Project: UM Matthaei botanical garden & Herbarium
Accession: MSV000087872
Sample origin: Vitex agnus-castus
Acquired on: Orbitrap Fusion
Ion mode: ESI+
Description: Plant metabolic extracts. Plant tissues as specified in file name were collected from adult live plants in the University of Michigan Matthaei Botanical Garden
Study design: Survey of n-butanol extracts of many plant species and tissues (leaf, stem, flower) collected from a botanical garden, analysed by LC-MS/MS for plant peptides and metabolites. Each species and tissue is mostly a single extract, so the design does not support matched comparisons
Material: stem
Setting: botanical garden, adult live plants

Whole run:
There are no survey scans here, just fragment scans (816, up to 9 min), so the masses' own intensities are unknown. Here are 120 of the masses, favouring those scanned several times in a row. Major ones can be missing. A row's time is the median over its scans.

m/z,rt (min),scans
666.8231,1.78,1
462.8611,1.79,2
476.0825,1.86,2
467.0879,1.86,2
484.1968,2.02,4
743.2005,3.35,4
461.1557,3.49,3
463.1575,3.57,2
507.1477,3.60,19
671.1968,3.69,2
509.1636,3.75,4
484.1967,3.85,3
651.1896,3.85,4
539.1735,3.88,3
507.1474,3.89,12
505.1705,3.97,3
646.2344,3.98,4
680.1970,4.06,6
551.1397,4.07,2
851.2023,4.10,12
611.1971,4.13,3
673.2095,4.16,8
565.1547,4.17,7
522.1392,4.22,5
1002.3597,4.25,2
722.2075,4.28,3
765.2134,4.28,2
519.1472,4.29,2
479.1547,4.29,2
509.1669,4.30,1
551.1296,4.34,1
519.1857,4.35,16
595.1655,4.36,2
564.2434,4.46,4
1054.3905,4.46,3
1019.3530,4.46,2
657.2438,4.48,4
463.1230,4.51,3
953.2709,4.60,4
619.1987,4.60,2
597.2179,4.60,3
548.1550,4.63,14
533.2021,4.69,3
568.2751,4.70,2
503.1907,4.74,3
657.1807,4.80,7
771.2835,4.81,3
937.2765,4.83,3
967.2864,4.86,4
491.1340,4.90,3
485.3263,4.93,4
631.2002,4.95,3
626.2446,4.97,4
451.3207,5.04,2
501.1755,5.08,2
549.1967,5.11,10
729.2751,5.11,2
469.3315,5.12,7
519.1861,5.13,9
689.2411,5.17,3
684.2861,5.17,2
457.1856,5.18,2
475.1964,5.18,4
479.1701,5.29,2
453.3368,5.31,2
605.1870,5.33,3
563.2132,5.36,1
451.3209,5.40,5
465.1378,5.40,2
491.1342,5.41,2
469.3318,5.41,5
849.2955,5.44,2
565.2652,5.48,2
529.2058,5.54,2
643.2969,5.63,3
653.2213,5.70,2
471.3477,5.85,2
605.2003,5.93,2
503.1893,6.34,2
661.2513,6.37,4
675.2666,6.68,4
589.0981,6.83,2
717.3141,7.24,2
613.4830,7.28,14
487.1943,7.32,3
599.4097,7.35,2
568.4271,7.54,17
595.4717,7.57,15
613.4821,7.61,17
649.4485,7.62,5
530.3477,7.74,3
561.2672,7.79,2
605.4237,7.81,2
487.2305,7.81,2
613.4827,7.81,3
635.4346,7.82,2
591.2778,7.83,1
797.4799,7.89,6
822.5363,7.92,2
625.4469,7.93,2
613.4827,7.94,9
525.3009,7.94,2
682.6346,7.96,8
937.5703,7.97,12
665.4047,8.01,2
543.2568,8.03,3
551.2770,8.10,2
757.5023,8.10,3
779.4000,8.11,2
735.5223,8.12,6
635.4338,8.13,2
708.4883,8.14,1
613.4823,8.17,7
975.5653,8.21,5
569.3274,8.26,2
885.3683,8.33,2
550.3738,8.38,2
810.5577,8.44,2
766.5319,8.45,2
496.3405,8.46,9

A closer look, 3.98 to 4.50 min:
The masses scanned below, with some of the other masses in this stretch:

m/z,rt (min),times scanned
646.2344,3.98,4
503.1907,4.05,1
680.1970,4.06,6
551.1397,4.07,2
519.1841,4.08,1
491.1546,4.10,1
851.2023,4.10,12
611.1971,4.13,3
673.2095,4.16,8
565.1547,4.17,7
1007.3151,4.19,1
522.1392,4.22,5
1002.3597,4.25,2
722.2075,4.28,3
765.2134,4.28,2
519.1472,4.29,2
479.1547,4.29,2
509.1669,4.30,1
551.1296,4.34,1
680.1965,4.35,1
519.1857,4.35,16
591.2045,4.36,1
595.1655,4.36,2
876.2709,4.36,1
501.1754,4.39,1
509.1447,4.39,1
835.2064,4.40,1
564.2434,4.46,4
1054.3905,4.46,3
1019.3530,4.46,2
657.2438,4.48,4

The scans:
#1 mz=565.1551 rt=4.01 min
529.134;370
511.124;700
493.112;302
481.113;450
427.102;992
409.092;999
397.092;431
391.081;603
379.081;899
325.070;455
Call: Peaks explained: 511.124 C26H23O11+, 427.102 C22H19O9+. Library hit: Isoschaftoside; C26H28O14; [M+H]+; O=c1cc(-c2ccc(O)cc2)oc2c(C3OC(CO)C(O)C(O)C3O)c(O)c(C3OCC(O)C(O)C3O)c(O)c12. Could also be Schaftoside (O=c1cc(-c2ccc(O)cc2)oc2c(C3OCC(O)C(O)C3O)c(O)c(C3OC(CO)C(O)C(O)C3O)c(O)c12). Class: Phenylpropanoids and polyketides / Flavonoids.

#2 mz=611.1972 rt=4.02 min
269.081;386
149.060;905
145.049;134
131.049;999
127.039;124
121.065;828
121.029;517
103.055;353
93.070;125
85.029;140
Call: Fragments: 149.060 C9H9O2+, 131.049 C9H7O+, 121.065 C8H9O+. Ion formula C28H35O15+; adduct and structure open.

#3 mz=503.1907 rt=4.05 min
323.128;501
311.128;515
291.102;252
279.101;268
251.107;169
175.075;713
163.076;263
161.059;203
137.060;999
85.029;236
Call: Ion formula C26H31O10+; adduct and structure open.

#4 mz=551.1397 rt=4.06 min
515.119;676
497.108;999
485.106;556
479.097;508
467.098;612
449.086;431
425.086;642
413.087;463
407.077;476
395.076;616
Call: Assigned ions: 515.119 C25H23O12+, 497.108 C25H21O11+, 467.098 C24H19O10+, 425.086 C22H17O9+. C25H27O14+; most likely C25H26O14 as [M+H]+. No structure assigned. Class: Flavonoids.
Ranked candidates for C25H26O14 [M+H]+:
- 6,8-Di-C-arabionopyranosylluteolin, O=c1cc(-c2ccc(O)c(O)c2)oc2c(C3OCC(O)C(O)C3O)c(O)c(C3OCC(O)C(O)C3O)c(O)c12: 0.20
- not listed: 0.80

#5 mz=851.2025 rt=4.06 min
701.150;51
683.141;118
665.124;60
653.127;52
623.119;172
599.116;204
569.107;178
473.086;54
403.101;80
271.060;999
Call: Fragments: 599.116 C32H23O12+, 271.060 C15H11O5+. C41H39O20+; most likely C41H38O20 as [M+H]+. No structure assigned.

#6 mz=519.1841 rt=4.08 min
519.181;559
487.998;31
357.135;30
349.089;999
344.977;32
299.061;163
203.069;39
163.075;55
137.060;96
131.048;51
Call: Ion formula probably C24H32NaO11+.

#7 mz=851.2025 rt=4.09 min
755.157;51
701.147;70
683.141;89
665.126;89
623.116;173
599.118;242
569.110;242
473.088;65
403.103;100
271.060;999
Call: C41H39O20+; most likely C41H38O20 as [M+H]+. No structure assigned.

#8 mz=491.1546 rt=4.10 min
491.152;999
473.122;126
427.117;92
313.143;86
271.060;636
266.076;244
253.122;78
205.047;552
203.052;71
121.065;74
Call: Ion formula probably C22H28NaO11+. This scan alone may not settle the call.

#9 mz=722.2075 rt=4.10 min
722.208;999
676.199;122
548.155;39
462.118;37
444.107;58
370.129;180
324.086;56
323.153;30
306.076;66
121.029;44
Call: Ranked ion formulas (unconfirmed): C31H36N3O17+, score 0.10.

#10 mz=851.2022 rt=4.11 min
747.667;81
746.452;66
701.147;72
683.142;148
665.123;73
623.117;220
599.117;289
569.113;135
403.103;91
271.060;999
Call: C41H39O20+; most likely C41H38O20 as [M+H]+. No structure assigned.

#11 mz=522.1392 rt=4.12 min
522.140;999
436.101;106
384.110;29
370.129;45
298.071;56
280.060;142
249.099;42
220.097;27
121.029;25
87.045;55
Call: Ranked ion formulas (unconfirmed): C27H24NO10+, score 0.68. By mass alone: 87.045 C4H7O2+.

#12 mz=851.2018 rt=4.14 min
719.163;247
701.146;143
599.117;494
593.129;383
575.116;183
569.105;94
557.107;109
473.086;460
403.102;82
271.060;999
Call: C41H39O20+; most likely C41H38O20 as [M+H]+. No structure assigned. This scan alone may not settle the call.

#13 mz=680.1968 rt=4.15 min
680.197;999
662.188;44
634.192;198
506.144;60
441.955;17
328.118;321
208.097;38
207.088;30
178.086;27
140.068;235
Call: Fragments: 662.188 C34H32NO13+, 634.192 C33H32NO12+, 506.144 C27H24NO9+, 328.118 C18H18NO5+, 208.097 C11H14NO3+, 178.086 C10H12NO2+. Ion formula probably C34H34NO14+.

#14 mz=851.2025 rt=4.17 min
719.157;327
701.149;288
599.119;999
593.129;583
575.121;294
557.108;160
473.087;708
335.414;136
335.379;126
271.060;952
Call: C41H39O20+; most likely C41H38O20 as [M+H]+. No structure assigned. This scan alone may not settle the call.

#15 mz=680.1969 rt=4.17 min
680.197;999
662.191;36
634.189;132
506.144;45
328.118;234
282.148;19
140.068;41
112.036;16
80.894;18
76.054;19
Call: Assigned product ions: 634.189 C33H32NO12+, 328.118 C18H18NO5+. Ion formula probably C34H34NO14+.

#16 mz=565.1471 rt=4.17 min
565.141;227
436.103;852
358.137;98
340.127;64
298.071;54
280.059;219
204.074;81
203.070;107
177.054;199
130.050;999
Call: By mass alone: 130.050 C5H8NO3+.

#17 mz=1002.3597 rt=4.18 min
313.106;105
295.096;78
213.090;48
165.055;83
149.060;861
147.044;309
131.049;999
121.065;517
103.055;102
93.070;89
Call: Fragment formulas: 149.060 C9H9O2+, 131.049 C9H7O+, 121.065 C8H9O+. C48H60NO22+; most likely C48H56O22 as [M+NH4]+. No structure assigned.

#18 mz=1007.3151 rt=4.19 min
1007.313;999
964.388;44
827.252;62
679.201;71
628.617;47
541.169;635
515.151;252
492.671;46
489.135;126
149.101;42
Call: Elutes with scan 17, and together they fit one molecule, C48H56O22, as [M+NH4]+ there and [M+Na]+ here. That would make the ion C48H56NaO22+.

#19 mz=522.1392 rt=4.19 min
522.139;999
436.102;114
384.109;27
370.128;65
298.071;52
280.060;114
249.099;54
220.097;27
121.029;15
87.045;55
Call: Ranked ion formulas (unconfirmed): C27H24NO10+, score 0.67. By mass alone: 87.045 C4H7O2+.

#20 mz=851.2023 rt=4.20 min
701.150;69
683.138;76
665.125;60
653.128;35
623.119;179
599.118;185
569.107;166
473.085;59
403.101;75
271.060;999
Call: C41H39O20+; most likely C41H38O20 as [M+H]+. No structure assigned.

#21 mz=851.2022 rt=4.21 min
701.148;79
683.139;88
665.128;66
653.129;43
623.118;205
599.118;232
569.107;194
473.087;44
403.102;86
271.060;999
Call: C41H39O20+; most likely C41H38O20 as [M+H]+. No structure assigned.

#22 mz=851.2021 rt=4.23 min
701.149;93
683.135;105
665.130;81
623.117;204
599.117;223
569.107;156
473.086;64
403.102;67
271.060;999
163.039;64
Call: C41H39O20+; most likely C41H38O20 as [M+H]+. No structure assigned.

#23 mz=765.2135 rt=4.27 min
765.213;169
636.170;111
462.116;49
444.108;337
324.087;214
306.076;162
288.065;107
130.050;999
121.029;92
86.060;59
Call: Ion formula probably C33H40NaO19+. The selected precursor is its M+2 isotope peak.

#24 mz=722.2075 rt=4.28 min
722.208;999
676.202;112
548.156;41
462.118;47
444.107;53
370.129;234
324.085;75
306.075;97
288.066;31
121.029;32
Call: Ranked ion formulas (unconfirmed): C36H36NO15+, score 0.54; C29H41NO18P+, score 0.33. If right, neutral C36H35NO15, [M+H]+. Precursor loses CH2O2 to 676.202.

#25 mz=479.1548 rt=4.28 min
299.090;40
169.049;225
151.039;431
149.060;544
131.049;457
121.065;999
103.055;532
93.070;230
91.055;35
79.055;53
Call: Peaks explained: 149.060 C9H9O2+, 121.065 C8H9O+. Ion formula C23H27O11+; adduct and structure open.

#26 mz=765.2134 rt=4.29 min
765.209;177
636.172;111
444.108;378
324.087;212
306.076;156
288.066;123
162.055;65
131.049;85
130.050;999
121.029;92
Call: Ion formula probably C33H40NaO19+. The selected precursor is its M+2 isotope peak.

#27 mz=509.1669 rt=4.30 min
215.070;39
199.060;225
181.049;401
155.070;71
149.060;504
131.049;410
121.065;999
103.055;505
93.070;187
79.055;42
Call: Fragments: 149.060 C9H9O2+, 121.065 C8H9O+, 103.055 C8H7+. Ion formula probably C24H29O12+.

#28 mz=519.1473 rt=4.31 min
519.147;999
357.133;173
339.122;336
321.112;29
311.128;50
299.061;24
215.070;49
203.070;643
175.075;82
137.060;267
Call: Ion formula probably C23H28NaO12+.

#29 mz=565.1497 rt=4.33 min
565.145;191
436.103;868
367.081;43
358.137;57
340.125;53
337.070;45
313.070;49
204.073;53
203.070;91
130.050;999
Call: Ranked ion formulas (unconfirmed): C25H29N2O11S+, score 0.10. By mass alone: 130.050 C5H8NO3+.

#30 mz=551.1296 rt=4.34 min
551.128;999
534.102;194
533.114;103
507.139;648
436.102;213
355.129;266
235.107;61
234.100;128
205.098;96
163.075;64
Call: Ranked ion formulas (unconfirmed): C27H23N2O11+, score 0.47. Precursor loses NH3 to 534.102, CO2 to 507.139.

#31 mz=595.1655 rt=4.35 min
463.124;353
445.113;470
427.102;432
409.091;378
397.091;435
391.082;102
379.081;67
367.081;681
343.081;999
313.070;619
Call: Ion formula C27H31O15+; adduct and structure open. Class: Flavonoids.

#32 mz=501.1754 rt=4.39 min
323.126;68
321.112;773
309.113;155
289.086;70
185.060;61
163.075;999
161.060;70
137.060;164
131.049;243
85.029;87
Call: Fragment formulas: 321.112 C20H17O4+, 309.113 C19H17O4+, 163.075 C10H11O2+, 137.060 C8H9O2+, 131.049 C9H7O+, 85.029 C4H5O2+. Ion formula C26H29O10+; adduct and structure open.

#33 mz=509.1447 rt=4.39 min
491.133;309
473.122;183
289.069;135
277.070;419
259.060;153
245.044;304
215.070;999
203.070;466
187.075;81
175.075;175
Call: Ion formula probably C27H25O10+.

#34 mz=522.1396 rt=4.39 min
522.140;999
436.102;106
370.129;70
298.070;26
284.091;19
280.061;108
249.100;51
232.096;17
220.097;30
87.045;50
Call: Ranked ion formulas (unconfirmed): C27H24NO10+, score 0.56; C22H29NNaO10S+, score 0.09. Under C27H24NO10+: assigned product ions: 436.102 C23H18NO8+, 370.129 C20H20NO6+, 298.070 C16H12NO5+, 280.061 C16H10NO4+, 220.097 C12H14NO3+, 87.045 C4H7O2+.

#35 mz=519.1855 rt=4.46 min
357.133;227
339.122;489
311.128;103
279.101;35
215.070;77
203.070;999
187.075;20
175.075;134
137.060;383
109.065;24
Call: Fragment formulas: 357.133 C20H21O6+, 339.122 C20H19O5+, 203.070 C12H11O3+, 137.060 C8H9O2+. Ion formula C26H31O11+; adduct and structure open.

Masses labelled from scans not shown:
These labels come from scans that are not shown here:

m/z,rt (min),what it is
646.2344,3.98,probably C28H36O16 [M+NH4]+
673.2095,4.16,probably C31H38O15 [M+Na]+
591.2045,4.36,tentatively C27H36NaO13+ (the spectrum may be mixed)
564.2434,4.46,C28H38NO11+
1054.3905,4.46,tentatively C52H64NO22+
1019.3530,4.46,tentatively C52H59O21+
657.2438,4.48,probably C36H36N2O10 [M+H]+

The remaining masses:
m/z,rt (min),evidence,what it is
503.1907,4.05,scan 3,C26H31O10+
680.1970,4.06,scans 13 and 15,tentatively C34H34NO14+
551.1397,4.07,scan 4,probably C25H26O14 [M+H]+
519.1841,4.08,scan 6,tentatively C24H32NaO11+
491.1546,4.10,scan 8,tentatively C22H28NaO11+
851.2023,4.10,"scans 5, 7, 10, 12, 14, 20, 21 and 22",probably C41H38O20 [M+H]+
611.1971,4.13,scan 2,C28H35O15+
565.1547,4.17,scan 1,"putatively Isoschaftoside or an isomer, C26H28O14 [M+H]+"
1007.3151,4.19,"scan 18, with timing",probably [M+Na]+ of the molecule that gives 1002.3597 (C48H56O22)
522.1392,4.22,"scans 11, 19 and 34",unknown
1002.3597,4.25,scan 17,probably C48H56O22 [M+NH4]+
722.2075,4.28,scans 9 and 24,unknown
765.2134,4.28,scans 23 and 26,perhaps an isotope peak of C33H40NaO19+
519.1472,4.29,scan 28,tentatively C23H28NaO12+
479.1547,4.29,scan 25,C23H27O11+
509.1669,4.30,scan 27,tentatively C24H29O12+
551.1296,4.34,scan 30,unknown
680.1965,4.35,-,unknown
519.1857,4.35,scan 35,C26H31O11+
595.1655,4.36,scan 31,C27H31O15+
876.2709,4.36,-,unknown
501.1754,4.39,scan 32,C26H29O10+
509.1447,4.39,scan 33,tentatively C27H25O10+
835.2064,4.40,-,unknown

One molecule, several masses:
- At 4.25 min, 2 masses probably come from one molecule, C48H56O22: 1002.3597 [M+NH4]+ and 1007.3151 [M+Na]+.